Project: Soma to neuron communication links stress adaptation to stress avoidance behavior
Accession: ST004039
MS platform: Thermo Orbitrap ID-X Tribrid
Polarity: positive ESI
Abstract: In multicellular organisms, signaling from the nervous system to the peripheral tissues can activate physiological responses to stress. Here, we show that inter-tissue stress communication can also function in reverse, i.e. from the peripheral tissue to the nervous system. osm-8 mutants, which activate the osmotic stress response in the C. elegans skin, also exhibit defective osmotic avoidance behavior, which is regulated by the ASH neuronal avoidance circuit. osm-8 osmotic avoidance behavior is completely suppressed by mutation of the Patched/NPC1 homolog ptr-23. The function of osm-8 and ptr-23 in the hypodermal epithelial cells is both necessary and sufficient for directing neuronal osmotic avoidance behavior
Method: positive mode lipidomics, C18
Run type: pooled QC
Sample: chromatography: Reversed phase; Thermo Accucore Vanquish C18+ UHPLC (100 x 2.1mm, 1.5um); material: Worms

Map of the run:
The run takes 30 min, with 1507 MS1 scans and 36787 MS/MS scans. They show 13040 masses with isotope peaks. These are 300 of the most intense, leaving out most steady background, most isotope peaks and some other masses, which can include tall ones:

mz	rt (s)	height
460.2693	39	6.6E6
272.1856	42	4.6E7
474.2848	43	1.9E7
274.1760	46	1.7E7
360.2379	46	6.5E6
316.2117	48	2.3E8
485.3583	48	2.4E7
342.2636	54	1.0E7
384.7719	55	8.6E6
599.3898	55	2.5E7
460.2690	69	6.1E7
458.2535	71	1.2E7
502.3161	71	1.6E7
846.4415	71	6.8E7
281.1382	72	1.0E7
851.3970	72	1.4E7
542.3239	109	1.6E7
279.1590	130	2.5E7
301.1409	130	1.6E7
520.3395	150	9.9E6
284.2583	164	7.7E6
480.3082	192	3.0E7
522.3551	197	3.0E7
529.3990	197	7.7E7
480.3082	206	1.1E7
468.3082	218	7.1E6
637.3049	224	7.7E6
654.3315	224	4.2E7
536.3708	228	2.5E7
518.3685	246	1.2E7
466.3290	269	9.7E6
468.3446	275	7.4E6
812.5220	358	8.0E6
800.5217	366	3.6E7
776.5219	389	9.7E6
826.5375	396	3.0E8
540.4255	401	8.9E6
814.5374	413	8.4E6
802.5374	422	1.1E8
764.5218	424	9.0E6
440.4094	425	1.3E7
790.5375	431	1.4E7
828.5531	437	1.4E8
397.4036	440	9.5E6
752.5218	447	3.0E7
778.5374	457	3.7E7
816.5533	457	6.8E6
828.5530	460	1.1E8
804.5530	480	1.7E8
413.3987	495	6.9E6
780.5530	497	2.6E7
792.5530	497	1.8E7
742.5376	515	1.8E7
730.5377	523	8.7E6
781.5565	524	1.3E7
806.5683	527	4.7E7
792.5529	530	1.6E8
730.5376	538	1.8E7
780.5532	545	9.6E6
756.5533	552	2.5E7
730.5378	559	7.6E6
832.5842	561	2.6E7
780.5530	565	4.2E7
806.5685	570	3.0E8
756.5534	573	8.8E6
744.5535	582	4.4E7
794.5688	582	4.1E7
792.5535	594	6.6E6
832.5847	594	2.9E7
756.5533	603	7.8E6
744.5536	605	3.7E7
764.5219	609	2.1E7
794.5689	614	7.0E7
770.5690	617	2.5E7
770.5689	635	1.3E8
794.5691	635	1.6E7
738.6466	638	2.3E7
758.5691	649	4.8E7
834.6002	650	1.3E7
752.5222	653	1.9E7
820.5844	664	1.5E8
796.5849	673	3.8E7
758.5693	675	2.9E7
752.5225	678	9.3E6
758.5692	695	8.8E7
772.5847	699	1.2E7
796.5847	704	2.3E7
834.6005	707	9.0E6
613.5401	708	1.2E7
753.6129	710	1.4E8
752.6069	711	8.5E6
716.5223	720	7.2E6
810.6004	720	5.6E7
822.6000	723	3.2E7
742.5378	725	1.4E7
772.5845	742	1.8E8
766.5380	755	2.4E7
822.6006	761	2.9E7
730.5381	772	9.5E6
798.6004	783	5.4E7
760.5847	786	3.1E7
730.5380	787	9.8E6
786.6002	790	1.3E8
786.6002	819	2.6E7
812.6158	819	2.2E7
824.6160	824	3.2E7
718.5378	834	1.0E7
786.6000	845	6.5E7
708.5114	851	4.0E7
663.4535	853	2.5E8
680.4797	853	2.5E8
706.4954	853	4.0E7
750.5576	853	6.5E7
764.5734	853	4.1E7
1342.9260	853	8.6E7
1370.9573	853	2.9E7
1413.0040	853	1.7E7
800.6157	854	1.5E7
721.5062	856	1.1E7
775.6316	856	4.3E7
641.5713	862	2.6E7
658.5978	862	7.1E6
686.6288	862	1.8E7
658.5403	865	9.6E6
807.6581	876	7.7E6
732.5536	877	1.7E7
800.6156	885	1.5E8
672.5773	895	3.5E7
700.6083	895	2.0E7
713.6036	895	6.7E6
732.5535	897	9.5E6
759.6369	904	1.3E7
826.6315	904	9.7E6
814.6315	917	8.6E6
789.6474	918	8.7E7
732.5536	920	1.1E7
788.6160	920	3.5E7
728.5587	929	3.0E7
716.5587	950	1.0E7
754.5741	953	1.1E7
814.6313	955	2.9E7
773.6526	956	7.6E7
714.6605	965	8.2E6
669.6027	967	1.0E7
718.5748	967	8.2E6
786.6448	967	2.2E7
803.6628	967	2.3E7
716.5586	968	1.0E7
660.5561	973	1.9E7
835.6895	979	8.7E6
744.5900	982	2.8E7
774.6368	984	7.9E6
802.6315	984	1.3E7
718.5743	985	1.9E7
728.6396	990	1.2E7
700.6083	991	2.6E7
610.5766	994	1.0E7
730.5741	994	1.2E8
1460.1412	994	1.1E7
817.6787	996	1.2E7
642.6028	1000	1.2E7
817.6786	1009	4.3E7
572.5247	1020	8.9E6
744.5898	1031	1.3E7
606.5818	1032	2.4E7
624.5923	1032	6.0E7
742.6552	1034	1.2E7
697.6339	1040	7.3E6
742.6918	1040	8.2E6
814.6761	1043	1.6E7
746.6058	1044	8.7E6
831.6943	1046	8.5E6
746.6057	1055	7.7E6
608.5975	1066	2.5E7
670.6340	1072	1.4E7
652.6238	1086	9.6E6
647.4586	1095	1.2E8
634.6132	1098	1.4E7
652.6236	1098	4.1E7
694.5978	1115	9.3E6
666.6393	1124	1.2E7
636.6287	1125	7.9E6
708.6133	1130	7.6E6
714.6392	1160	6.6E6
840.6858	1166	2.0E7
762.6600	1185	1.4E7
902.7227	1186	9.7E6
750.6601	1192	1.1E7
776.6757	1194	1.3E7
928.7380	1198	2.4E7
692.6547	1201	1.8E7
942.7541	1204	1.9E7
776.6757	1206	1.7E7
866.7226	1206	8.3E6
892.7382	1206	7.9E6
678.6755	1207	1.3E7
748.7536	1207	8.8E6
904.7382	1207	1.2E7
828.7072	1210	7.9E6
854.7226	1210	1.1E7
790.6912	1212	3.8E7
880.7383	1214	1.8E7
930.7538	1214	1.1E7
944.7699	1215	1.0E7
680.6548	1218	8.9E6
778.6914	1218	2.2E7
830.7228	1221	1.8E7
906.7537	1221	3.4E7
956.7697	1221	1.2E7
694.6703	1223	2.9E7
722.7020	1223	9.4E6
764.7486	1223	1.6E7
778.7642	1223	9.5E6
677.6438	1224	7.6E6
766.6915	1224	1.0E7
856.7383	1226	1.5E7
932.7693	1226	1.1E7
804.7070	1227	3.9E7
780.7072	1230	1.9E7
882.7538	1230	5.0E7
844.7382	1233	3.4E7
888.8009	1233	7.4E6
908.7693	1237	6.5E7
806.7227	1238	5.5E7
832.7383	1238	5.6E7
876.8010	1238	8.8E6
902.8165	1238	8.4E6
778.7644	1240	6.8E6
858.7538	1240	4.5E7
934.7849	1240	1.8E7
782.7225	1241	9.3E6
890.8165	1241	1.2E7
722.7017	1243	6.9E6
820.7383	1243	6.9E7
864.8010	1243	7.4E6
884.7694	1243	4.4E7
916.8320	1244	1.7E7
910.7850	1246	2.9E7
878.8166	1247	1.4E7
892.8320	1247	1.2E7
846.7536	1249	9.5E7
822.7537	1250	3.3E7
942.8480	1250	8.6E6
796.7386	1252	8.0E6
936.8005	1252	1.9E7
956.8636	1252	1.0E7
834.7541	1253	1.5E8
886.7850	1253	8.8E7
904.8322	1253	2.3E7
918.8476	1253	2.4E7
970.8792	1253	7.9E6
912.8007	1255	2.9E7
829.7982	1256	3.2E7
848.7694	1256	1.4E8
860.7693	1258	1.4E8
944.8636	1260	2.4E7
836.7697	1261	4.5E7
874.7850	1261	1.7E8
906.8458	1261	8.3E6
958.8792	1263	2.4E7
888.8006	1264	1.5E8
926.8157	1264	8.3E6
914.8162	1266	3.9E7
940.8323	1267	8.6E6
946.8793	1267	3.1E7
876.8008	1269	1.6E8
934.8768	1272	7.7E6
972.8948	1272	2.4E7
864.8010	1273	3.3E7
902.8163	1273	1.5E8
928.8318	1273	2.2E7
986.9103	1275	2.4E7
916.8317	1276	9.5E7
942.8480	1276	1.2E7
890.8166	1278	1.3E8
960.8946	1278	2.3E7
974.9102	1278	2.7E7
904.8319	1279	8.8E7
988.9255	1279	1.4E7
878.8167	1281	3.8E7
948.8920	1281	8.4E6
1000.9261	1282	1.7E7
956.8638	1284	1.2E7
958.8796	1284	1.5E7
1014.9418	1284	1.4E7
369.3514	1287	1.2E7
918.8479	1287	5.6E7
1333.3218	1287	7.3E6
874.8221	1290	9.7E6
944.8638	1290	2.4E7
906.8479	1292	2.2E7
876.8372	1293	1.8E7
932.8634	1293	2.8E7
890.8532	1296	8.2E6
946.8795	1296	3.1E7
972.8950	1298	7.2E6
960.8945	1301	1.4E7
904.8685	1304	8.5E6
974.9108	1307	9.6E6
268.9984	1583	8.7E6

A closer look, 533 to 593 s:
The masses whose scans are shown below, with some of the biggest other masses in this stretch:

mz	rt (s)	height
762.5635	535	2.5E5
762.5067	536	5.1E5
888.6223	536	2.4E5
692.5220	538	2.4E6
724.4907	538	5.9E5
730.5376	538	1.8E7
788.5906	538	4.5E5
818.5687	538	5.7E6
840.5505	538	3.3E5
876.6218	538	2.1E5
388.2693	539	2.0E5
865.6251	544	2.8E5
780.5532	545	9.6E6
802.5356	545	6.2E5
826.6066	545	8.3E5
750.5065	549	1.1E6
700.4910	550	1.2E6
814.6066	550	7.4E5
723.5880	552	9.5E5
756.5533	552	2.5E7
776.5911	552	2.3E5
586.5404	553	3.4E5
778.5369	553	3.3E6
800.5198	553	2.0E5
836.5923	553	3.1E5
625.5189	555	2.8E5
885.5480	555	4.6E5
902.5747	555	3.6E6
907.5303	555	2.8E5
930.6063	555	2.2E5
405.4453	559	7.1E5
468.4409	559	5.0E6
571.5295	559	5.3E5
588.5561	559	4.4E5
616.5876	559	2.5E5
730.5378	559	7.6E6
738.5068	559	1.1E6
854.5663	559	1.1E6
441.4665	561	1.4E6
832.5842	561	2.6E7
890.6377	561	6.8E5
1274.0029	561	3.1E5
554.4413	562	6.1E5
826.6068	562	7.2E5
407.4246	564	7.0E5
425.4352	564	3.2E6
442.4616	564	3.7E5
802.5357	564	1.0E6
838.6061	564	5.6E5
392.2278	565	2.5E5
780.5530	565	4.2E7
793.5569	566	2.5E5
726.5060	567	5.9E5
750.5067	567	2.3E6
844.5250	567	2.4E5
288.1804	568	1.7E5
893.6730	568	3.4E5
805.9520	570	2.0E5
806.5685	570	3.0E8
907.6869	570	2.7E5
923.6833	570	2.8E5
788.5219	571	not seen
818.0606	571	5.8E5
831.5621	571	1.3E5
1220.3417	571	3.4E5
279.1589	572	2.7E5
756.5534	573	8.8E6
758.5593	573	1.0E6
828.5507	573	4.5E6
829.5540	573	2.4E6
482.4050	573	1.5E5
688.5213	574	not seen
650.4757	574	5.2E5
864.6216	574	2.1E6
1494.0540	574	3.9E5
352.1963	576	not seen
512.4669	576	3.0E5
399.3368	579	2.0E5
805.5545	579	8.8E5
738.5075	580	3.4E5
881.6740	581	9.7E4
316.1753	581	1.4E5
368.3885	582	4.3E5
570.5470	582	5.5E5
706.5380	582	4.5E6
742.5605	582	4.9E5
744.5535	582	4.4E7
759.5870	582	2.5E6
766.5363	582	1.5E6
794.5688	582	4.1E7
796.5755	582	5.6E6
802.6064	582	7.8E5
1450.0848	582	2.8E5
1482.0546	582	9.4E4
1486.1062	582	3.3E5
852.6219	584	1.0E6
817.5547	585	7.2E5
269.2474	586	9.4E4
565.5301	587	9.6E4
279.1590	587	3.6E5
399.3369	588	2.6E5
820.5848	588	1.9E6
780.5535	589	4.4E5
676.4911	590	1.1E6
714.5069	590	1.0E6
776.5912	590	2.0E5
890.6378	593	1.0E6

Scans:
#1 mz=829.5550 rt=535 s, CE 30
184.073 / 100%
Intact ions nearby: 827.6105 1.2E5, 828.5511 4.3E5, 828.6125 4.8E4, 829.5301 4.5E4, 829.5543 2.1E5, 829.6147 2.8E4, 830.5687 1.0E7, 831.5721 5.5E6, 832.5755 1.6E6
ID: Ion formula probably C46H80NNaO8P+. The selected precursor is its M+1 isotope peak. (p = 0.88)

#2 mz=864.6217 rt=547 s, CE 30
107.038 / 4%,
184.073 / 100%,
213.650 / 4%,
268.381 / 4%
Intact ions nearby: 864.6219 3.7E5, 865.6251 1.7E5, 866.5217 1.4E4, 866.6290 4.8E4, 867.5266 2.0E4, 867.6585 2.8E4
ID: Ion formula probably C48H87N3O8P+. This ion alone may not settle the call. (p = 0.60).
Annotated peaks: 184.073 C5H15NO4P+

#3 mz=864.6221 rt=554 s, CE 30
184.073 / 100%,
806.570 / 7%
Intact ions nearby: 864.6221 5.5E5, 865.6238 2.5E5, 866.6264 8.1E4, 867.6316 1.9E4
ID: Ion formula probably C48H87N3O8P+. This ion alone may not settle the call. (p = 0.69).
Annotated peaks: 184.073 C5H15NO4P+; 806.570 C46H81NO8P+ (C2H6N2 lost)

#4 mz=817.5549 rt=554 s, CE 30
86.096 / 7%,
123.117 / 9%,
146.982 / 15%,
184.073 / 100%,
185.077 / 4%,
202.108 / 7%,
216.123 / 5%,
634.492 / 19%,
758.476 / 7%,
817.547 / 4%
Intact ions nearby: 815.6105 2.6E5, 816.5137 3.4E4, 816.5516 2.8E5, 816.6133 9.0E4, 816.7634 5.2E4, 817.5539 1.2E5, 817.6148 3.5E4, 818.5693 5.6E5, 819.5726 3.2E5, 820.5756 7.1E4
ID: Ion formula probably C45H80NNaO8P+. (p = 0.82) Class: Glycerophospholipids. The selected precursor is its M+1 isotope peak.

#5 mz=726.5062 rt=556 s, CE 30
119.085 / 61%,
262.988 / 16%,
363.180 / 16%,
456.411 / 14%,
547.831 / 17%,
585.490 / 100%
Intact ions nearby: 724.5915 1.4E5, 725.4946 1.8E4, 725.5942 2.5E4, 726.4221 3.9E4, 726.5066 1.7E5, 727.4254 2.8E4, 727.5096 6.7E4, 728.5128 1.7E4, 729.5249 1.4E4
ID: Ion formula probably C40H73NO8P+.

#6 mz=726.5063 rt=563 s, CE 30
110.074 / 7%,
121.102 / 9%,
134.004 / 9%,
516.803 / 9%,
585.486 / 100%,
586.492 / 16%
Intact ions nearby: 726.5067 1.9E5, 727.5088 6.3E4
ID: Fragments are those of a phosphatidylethanolamine. Mass fits PE 35:4, C40H72NO8P, as [M+H]+.
Annotated peaks: 121.102 C9H13+; 585.486 C38H65O4+

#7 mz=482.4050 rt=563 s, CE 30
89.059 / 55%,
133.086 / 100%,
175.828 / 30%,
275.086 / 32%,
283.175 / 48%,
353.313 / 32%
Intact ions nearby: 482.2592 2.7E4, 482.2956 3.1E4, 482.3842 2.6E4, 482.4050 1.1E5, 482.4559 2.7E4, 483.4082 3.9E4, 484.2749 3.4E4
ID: Likely formula C25H52O7 ([M+NH4]+, ion C25H56NO7+). This scan alone may not settle the call. (p = 0.92) The spectrum may be mixed.
Annotated peaks: 283.175 C12H27O7+

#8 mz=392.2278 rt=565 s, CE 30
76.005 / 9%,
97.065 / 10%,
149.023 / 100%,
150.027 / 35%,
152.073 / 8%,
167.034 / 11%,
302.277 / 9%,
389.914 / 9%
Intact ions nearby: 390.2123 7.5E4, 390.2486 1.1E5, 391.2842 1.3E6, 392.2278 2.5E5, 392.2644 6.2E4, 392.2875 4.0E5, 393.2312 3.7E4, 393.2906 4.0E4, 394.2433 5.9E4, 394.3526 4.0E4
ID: Tentatively CCC=CCC1C(CC(=O)O)CCC1OC1OC(CO)C(O)C(O)C1O or a related isomer (C18H30O8, [M+NH4]+). The call may need more than this one scan. (p = 0.51) The spectrum may be mixed.
Annotated peaks: 97.065 C6H9O+; 149.023 C8H5O3+; 167.034 C8H7O4+
Possible structures for C18H30O8 [M+NH4]+ (probability): CCC=CCC1C(CC(=O)O)CCC1OC1OC(CO)C(O)C(O)C1O (0.27); CCC=CCC1CCC(OC2OC(CO)C(O)C(O)C2O)C1CC(=O)O (0.04); something else (0.69)

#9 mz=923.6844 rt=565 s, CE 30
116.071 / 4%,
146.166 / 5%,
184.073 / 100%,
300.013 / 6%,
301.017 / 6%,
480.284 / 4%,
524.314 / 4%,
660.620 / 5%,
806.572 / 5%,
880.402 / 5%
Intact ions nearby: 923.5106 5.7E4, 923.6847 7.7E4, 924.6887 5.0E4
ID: Tentatively the lipid PC 44:6;O (C52H92NO9P, [M+NH4]+). (p = 0.63).
Annotated peaks: 116.071 C5H10NO2+; 184.073 C5H15NO4P+; 524.314 C28H47NO6P+

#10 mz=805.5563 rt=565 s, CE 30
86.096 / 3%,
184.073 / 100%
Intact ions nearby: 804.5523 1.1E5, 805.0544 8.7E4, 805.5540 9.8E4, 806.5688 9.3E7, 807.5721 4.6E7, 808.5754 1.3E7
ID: Probably PC 38:7, C46H78NO8P, as [M+H]+. The selected precursor is its M+1 isotope peak. (p = 0.88) The spectrum may be mixed.

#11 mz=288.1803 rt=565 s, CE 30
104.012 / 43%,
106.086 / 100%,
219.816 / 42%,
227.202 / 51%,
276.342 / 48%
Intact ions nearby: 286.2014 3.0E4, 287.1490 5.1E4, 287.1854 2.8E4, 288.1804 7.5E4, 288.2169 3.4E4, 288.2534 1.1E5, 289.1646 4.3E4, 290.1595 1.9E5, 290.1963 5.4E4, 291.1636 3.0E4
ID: Ion formula probably C14H26NO5+. This scan alone may not settle the call. (p = 0.79) The spectrum may be mixed.
Annotated peaks: 106.086 C4H12NO2+

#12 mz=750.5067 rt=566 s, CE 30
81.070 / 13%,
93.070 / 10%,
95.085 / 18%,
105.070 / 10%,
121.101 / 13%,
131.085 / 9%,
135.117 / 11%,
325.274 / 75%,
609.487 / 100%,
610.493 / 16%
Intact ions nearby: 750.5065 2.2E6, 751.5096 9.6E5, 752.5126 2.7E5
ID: Level 3: PE 37:6 | C42H72NO8P | [M+H]+.
Annotated peaks: 81.070 C6H9+; 93.070 C7H9+; 95.085 C7H11+; 105.070 C8H9+; 121.101 C9H13+; 131.085 C10H11+; 135.117 C10H15+; 325.274 C20H37O3+; 609.487 C40H65O4+

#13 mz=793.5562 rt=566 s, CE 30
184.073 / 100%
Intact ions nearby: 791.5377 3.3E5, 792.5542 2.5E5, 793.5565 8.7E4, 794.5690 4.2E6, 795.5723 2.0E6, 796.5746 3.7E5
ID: Ion formula probably C45H79NO8P+.

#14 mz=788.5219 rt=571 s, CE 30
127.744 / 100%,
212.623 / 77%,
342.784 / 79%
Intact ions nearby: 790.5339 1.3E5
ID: Composition C45H75NO8P+; not identified further. This scan alone may not settle the call. Much of the strong signal is not assigned to this ion.

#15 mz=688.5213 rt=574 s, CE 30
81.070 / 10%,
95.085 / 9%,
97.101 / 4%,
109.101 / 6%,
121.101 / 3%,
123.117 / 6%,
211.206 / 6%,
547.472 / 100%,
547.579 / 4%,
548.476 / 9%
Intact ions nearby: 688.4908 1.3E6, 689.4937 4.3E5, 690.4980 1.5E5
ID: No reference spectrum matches. No confident formula. Small ions: 123.117 C9H15+, 109.101 C8H13+, 95.085 C7H11+, 81.070 C6H9+.

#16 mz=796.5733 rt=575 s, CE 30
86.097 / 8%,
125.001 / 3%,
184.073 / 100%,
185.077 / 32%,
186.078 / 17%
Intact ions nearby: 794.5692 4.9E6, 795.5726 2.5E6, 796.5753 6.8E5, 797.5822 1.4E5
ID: Ion formula probably C45H81NO8P+.

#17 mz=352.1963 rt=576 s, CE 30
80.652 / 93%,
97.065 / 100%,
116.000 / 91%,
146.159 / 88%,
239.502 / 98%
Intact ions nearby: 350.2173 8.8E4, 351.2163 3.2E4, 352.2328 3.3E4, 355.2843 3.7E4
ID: Ion formula probably C15H30NO8+. This ion alone may not settle the call. Much of the strong signal is not assigned to this ion.

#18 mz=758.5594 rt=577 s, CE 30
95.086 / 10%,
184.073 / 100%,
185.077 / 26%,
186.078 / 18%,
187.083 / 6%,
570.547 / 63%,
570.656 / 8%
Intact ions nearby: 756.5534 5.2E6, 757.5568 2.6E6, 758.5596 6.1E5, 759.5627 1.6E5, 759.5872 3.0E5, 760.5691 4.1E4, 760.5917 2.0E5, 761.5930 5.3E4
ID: Ion formula probably C42H79NO8P+. The selected precursor is its M+2 isotope peak. (p = 0.53)

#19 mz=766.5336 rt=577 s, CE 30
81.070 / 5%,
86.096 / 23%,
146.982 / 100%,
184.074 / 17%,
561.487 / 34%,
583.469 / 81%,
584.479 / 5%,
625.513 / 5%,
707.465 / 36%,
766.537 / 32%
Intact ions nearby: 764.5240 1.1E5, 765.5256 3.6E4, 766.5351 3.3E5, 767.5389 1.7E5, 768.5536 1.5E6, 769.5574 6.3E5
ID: Composition C41H78NNaO8P+; not identified further. (p = 0.99).
Annotated peaks: 81.070 C6H9+; 86.096 C5H12N+; 146.982 C2H5NaO4P+; 561.487 C36H65O4+; 766.537 precursor

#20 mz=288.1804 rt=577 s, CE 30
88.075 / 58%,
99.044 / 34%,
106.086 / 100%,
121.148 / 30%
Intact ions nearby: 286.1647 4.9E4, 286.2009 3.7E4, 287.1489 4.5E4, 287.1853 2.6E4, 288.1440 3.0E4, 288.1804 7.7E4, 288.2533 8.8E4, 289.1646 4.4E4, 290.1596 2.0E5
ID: Composition C14H26NO5+; not identified further. (p = 0.90).
Annotated peaks: 88.075 C4H10NO+; 99.044 C5H7O2+; 106.086 C4H12NO2+

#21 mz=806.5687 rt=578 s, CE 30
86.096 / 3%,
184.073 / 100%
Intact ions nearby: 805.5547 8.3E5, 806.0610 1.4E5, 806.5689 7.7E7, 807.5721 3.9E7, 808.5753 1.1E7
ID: Lipid PC 38:6 (C46H80NO8P, [M+H]+); chains and positions are not fixed. (p = 0.96).
Annotated peaks: 184.073 C5H15NO4P+

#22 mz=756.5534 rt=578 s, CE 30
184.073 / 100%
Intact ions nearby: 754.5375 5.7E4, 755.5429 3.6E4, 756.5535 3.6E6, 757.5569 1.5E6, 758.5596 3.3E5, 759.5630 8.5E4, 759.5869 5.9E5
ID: Likely formula C42H78NO8P ([M+H]+, ion C42H79NO8P+). (p = 0.98).
Annotated peaks: 184.073 C5H15NO4P+

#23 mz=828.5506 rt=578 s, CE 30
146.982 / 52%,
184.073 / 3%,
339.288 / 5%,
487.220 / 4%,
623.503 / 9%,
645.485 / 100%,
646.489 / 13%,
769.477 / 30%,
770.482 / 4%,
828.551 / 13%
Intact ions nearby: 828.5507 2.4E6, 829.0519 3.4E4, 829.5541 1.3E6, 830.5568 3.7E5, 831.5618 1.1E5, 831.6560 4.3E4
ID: Likely formula C46H80NO8P ([M+Na]+, ion C46H80NNaO8P+). (p = 0.97). Class: Glycerophospholipids.
Annotated peaks: 146.982 C2H5NaO4P+; 339.288 C21H39O3+; 623.503 C41H67O4+; 769.477 C43H71NaO8P+ (C3H9N lost); 828.551 precursor

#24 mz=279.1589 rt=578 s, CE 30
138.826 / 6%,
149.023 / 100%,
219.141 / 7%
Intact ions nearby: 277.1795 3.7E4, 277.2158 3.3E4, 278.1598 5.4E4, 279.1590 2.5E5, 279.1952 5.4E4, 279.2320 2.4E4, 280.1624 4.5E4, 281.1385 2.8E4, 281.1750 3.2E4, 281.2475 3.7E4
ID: Composition C16H23O4+; not identified further. (p = 0.97).
Annotated peaks: 149.023 C8H5O3+
Possible structures for C16H22O4 [M+H]+ (probability): Dibutyl phthalate, CCCCOC(=O)c1ccccc1C(=O)OCCCC (0.26); Diisobutyl phthalate, CC(C)COC(=O)c1ccccc1C(=O)OCC(C)C (0.06); Octyl hydrogen phthalate, CCCCCCCCOC(=O)c1ccccc1C(=O)O (0.05); something else (0.63)

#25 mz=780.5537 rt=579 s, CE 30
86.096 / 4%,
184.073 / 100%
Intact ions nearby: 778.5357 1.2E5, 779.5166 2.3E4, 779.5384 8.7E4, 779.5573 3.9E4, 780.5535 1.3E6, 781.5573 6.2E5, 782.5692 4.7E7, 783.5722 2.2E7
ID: Likely formula C44H78NO8P ([M+H]+, ion C44H79NO8P+). (p = 1.00).
Annotated peaks: 184.073 C5H15NO4P+

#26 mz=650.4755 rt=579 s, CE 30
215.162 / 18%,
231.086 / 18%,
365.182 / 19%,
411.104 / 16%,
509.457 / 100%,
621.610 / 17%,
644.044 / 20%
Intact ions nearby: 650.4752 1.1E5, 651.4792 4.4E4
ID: phosphatidylethanolamine; PE 29:0; C34H68NO8P; [M+H]+.

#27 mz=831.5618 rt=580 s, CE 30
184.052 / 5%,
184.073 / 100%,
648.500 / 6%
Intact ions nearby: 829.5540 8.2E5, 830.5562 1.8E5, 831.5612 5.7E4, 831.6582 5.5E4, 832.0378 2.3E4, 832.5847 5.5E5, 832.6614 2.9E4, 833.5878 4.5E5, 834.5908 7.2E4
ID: Ion formula probably C45H81N2NaO8P+. This ion alone may not settle the call. (p = 0.79) The spectrum may be mixed.

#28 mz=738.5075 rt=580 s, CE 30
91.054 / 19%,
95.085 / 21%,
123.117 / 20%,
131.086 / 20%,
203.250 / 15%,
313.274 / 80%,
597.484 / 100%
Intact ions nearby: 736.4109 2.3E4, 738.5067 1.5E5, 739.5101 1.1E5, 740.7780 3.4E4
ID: Lipid: PE 36:5 (C41H72NO8P, [M+H]+).
Annotated peaks: 91.054 C7H7+; 95.085 C7H11+; 123.117 C9H15+; 131.086 C10H11+; 313.274 C19H37O3+

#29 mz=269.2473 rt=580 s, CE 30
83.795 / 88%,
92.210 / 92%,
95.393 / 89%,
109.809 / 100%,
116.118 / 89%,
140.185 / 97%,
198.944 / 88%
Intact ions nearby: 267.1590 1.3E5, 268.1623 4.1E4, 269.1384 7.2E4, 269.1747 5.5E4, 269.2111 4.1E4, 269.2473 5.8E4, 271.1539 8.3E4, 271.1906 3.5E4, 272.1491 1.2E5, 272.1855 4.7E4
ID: Ion formula probably C17H33O2+. This scan alone may not settle the call. Much of the strong signal is not assigned to this ion. The spectrum may be mixed.

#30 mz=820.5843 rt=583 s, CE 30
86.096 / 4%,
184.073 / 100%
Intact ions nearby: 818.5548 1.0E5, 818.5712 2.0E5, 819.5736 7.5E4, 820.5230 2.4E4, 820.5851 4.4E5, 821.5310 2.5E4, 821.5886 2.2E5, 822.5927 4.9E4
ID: Composition C47H83NO8P+; not identified further. (p = 0.99). Class: Glycerophospholipids.
Annotated peaks: 86.096 C5H12N+; 184.073 C5H15NO4P+

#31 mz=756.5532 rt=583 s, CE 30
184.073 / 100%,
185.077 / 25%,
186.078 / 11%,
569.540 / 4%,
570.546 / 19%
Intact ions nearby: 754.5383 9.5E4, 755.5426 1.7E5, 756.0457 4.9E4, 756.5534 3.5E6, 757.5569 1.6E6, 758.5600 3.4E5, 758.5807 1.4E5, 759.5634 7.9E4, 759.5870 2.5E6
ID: Likely formula C42H78NO8P ([M+H]+, ion C42H79NO8P+). (p = 0.94). Class: Glycerophospholipids.
Annotated peaks: 184.073 C5H15NO4P+

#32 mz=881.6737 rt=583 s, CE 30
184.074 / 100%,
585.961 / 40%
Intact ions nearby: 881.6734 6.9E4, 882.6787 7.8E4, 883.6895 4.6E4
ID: Ion formula probably C50H94N2O8P+. This scan alone may not settle the call. (p = 0.70).
Annotated peaks: 184.074 C5H15NO4P+

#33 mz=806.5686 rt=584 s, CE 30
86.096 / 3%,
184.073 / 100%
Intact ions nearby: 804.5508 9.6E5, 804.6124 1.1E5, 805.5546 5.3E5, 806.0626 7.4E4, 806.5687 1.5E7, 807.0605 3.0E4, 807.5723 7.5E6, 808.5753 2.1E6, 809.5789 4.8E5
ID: Lipid PC 38:6 (C46H80NO8P, [M+H]+); chains and positions are not fixed. (p = 0.96).
Annotated peaks: 184.073 C5H15NO4P+

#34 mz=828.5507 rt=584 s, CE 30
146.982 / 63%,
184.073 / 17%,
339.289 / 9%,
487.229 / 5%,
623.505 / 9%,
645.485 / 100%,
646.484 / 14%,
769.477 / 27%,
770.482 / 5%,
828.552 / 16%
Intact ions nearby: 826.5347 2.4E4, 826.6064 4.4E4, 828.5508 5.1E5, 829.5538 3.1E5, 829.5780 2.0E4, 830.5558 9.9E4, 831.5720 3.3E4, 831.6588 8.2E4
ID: Likely formula C46H80NO8P ([M+Na]+, ion C46H80NNaO8P+). (p = 0.96).
Annotated peaks: 146.982 C2H5NaO4P+; 339.289 C21H39O3+; 769.477 C43H71NaO8P+ (C3H9N lost); 828.552 precursor

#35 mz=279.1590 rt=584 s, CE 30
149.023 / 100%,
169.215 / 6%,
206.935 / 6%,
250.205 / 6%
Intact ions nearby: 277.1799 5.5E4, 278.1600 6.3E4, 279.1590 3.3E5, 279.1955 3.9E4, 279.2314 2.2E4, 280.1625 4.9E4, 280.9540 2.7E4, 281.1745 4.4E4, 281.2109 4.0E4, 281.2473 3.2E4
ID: Composition C16H23O4+; not identified further. (p = 1.00).
Annotated peaks: 149.023 C8H5O3+
Possible structures for C16H22O4 [M+H]+ (probability): Dibutyl phthalate, CCCCOC(=O)c1ccccc1C(=O)OCCCC (0.26); Diisobutyl phthalate, CC(C)COC(=O)c1ccccc1C(=O)OCC(C)C (0.04); Octyl hydrogen phthalate, CCCCCCCCOC(=O)c1ccccc1C(=O)O (0.04); something else (0.66)

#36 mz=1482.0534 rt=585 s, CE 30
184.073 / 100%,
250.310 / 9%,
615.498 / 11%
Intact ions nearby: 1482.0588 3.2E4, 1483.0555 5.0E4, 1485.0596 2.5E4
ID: Probably PC 32:2, C40H76NO8P, as [2M+Na]+. This ion alone may not settle the call. (p = 0.76)

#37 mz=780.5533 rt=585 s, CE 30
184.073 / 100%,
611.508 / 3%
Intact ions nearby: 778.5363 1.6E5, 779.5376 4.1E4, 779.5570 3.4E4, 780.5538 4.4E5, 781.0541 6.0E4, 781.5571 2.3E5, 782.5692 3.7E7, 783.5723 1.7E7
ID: Likely formula C44H78NO8P ([M+H]+, ion C44H79NO8P+). (p = 1.00). Class: Glycerophospholipids.
Annotated peaks: 184.073 C5H15NO4P+

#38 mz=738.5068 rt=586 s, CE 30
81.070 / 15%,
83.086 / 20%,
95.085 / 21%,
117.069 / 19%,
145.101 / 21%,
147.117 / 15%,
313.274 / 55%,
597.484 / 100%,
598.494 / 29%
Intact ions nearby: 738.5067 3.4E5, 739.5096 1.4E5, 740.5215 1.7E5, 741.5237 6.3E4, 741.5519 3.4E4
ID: PE 36:5, C41H72NO8P, [M+H]+; phosphatidylethanolamine by its class-specific fragments. Only the total of carbons and double bonds is known.
Annotated peaks: 81.070 C6H9+; 83.086 C6H11+; 95.085 C7H11+; 117.069 C9H9+; 145.101 C11H13+; 147.117 C11H15+; 313.274 C19H37O3+; 598.494 C35H69NO4P+

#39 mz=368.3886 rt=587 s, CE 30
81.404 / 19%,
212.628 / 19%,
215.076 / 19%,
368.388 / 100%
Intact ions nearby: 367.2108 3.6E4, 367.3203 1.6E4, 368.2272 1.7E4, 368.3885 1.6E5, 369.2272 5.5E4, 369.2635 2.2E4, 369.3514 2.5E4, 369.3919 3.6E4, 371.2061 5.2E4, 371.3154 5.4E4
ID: Ion formula probably C24H50NO+. This scan alone may not settle the call.

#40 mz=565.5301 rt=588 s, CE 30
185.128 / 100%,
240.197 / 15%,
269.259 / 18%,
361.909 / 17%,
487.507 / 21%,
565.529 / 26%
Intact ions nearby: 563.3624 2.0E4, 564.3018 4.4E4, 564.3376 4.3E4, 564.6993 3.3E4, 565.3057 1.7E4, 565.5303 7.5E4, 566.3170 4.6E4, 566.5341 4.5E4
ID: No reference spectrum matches. Formula candidates: C35H69N2O3+, score 0.32.

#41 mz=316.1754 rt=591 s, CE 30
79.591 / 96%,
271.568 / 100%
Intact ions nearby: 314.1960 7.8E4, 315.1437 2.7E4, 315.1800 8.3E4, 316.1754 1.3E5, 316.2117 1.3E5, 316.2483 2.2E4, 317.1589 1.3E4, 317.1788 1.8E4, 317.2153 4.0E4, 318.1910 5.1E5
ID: Ion formula probably C15H26NO6+. This scan alone may not settle the call. Much of the strong signal is not assigned to this ion. The spectrum may be mixed.

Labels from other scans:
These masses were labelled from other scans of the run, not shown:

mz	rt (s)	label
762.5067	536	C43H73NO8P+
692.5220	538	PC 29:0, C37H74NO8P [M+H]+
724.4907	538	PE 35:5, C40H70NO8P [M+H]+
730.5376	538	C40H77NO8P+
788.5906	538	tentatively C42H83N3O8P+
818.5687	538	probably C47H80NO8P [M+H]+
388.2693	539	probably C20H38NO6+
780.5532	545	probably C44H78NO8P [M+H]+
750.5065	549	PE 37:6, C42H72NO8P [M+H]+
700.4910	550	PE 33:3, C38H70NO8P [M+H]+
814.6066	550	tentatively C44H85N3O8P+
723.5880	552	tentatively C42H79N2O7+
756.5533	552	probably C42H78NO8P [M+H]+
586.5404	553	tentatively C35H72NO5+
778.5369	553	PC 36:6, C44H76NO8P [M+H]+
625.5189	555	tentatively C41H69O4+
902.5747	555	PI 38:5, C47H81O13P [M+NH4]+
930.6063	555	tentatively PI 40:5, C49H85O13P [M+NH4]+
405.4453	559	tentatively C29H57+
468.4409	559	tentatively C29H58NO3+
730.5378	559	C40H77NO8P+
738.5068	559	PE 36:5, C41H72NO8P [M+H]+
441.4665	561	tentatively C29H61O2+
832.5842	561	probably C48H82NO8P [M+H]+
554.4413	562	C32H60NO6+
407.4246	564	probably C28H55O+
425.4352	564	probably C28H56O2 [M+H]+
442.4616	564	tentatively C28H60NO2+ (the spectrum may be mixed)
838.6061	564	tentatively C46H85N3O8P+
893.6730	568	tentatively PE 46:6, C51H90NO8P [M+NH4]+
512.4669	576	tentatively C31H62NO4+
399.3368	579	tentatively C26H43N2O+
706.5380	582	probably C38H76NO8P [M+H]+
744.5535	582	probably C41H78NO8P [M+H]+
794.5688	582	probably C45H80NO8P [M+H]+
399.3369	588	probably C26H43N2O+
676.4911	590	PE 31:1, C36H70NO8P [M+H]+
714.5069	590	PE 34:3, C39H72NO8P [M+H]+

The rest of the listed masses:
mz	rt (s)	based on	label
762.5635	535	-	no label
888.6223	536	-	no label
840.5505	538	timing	probably [M+Na]+ of the molecule that gives 818.5687 (C47H80NO8P)
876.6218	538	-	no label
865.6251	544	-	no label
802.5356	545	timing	probably [M+Na]+ of the molecule that gives 780.5532 (C44H78NO8P)
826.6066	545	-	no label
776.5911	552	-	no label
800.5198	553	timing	probably [M+Na]+ of the molecule that gives 778.5369 (PC 36:6)
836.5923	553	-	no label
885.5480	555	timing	probably [M+H]+ of the molecule that gives 902.5747 (PI 38:5)
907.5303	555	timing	probably [M+Na]+ of the molecule that gives 902.5747 (PI 38:5)
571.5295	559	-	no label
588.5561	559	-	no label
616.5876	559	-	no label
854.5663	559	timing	probably [M+Na]+ of the molecule that gives 832.5842 (C48H82NO8P)
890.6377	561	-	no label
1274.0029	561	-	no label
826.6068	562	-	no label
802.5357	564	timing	probably [M+Na]+ of the molecule that gives 780.5530 (C44H78NO8P)
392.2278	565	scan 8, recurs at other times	tentatively CCC=CCC1C(CC(=O)O)CCC1OC1OC(CO)C(O)C(O)C1O or an isomer, C18H30O8 [M+NH4]+ (the spectrum may be mixed) (perhaps background, or a peak's tail)
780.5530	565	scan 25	probably C44H78NO8P [M+H]+
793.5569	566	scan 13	perhaps an isotope peak of C45H79NO8P+
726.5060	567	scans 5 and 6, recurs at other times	PE 35:4, C40H72NO8P [M+H]+ (perhaps background, or a peak's tail)
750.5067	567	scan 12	PE 37:6, C42H72NO8P [M+H]+
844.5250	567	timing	probably [M+K]+ of the molecule that gives 806.5685 (PC 38:6)
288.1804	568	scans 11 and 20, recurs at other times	tentatively C14H26NO5+ (the spectrum may be mixed) (perhaps background, or a peak's tail)
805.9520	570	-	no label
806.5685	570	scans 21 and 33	PC 38:6, C46H80NO8P [M+H]+
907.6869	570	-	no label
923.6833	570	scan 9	tentatively PC 44:6;O, C52H92NO9P [M+NH4]+
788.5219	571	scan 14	probably C45H75NO8P+ (the spectrum may be mixed) (not in the survey scan, so doubtful)
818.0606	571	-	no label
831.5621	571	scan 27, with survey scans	probably an isotope peak of 828.5507, and not the ion that its scan alone suggests
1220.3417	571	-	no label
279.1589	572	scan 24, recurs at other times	C16H23O4+ (perhaps background, or a peak's tail)
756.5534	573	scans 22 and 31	probably C42H78NO8P [M+H]+
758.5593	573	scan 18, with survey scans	probably an isotope peak of 756.5534
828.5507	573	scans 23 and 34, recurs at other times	probably C46H80NO8P [M+Na]+ (perhaps background, or a peak's tail)
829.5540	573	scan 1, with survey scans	probably an isotope peak of 828.5507
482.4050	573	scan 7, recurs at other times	probably C25H52O7 [M+NH4]+ (the spectrum may be mixed) (perhaps background, or a peak's tail)
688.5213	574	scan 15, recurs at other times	no label (perhaps background, or a peak's tail)
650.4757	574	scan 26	PE 29:0, C34H68NO8P [M+H]+
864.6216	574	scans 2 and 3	tentatively C48H87N3O8P+
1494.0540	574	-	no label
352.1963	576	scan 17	tentatively C15H30NO8+ (the spectrum may be mixed) (not in the survey scan, so doubtful)
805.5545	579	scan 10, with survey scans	probably an isotope peak of 804.5510
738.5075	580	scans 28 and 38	PE 36:5, C41H72NO8P [M+H]+
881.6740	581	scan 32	tentatively C50H94N2O8P+
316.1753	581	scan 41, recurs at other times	tentatively C15H26NO6+ (the spectrum may be mixed) (perhaps background, or a peak's tail)
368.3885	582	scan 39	tentatively C24H50NO+
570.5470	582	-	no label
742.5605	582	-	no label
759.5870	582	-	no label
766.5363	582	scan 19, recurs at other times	C41H78NNaO8P+ (perhaps background, or a peak's tail)
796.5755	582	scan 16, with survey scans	probably an isotope peak of 794.5688
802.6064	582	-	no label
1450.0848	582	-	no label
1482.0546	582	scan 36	likely PC 32:2, C40H76NO8P [2M+Na]+
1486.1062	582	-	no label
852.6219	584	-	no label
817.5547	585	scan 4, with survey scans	probably an isotope peak of 816.5509
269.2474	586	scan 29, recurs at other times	tentatively C17H33O2+ (the spectrum may be mixed) (perhaps background, or a peak's tail)
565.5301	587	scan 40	no label
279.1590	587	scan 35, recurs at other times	C16H23O4+ (perhaps background, or a peak's tail)
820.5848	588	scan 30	C47H83NO8P+
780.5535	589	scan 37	probably C44H78NO8P [M+H]+
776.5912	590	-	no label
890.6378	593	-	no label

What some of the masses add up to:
- At 538 s, 2 masses probably come from one molecule, C47H80NO8P: 818.5687 [M+H]+ and 840.5505 [M+Na]+.
- At 545 s, 2 masses probably come from one molecule, C44H78NO8P: 780.5532 [M+H]+ and 802.5356 [M+Na]+.
- At 553 s, 2 masses probably come from one molecule, PC 36:6 (C44H76NO8P): 778.5369 [M+H]+ and 800.5198 [M+Na]+.
- At 555 s, 3 masses probably come from one molecule, PI 38:5 (C47H81O13P): 902.5747 [M+NH4]+, 885.5480 [M+H]+ and 907.5303 [M+Na]+.
- At 561 s, 2 masses probably come from one molecule, C48H82NO8P: 832.5842 [M+H]+ and 854.5663 [M+Na]+.
- At 565 s, 2 masses probably come from one molecule, C44H78NO8P: 780.5530 [M+H]+ and 802.5357 [M+Na]+.
- At 570 s, 2 masses probably come from one molecule, PC 38:6 (C46H80NO8P): 806.5685 [M+H]+ and 844.5250 [M+K]+.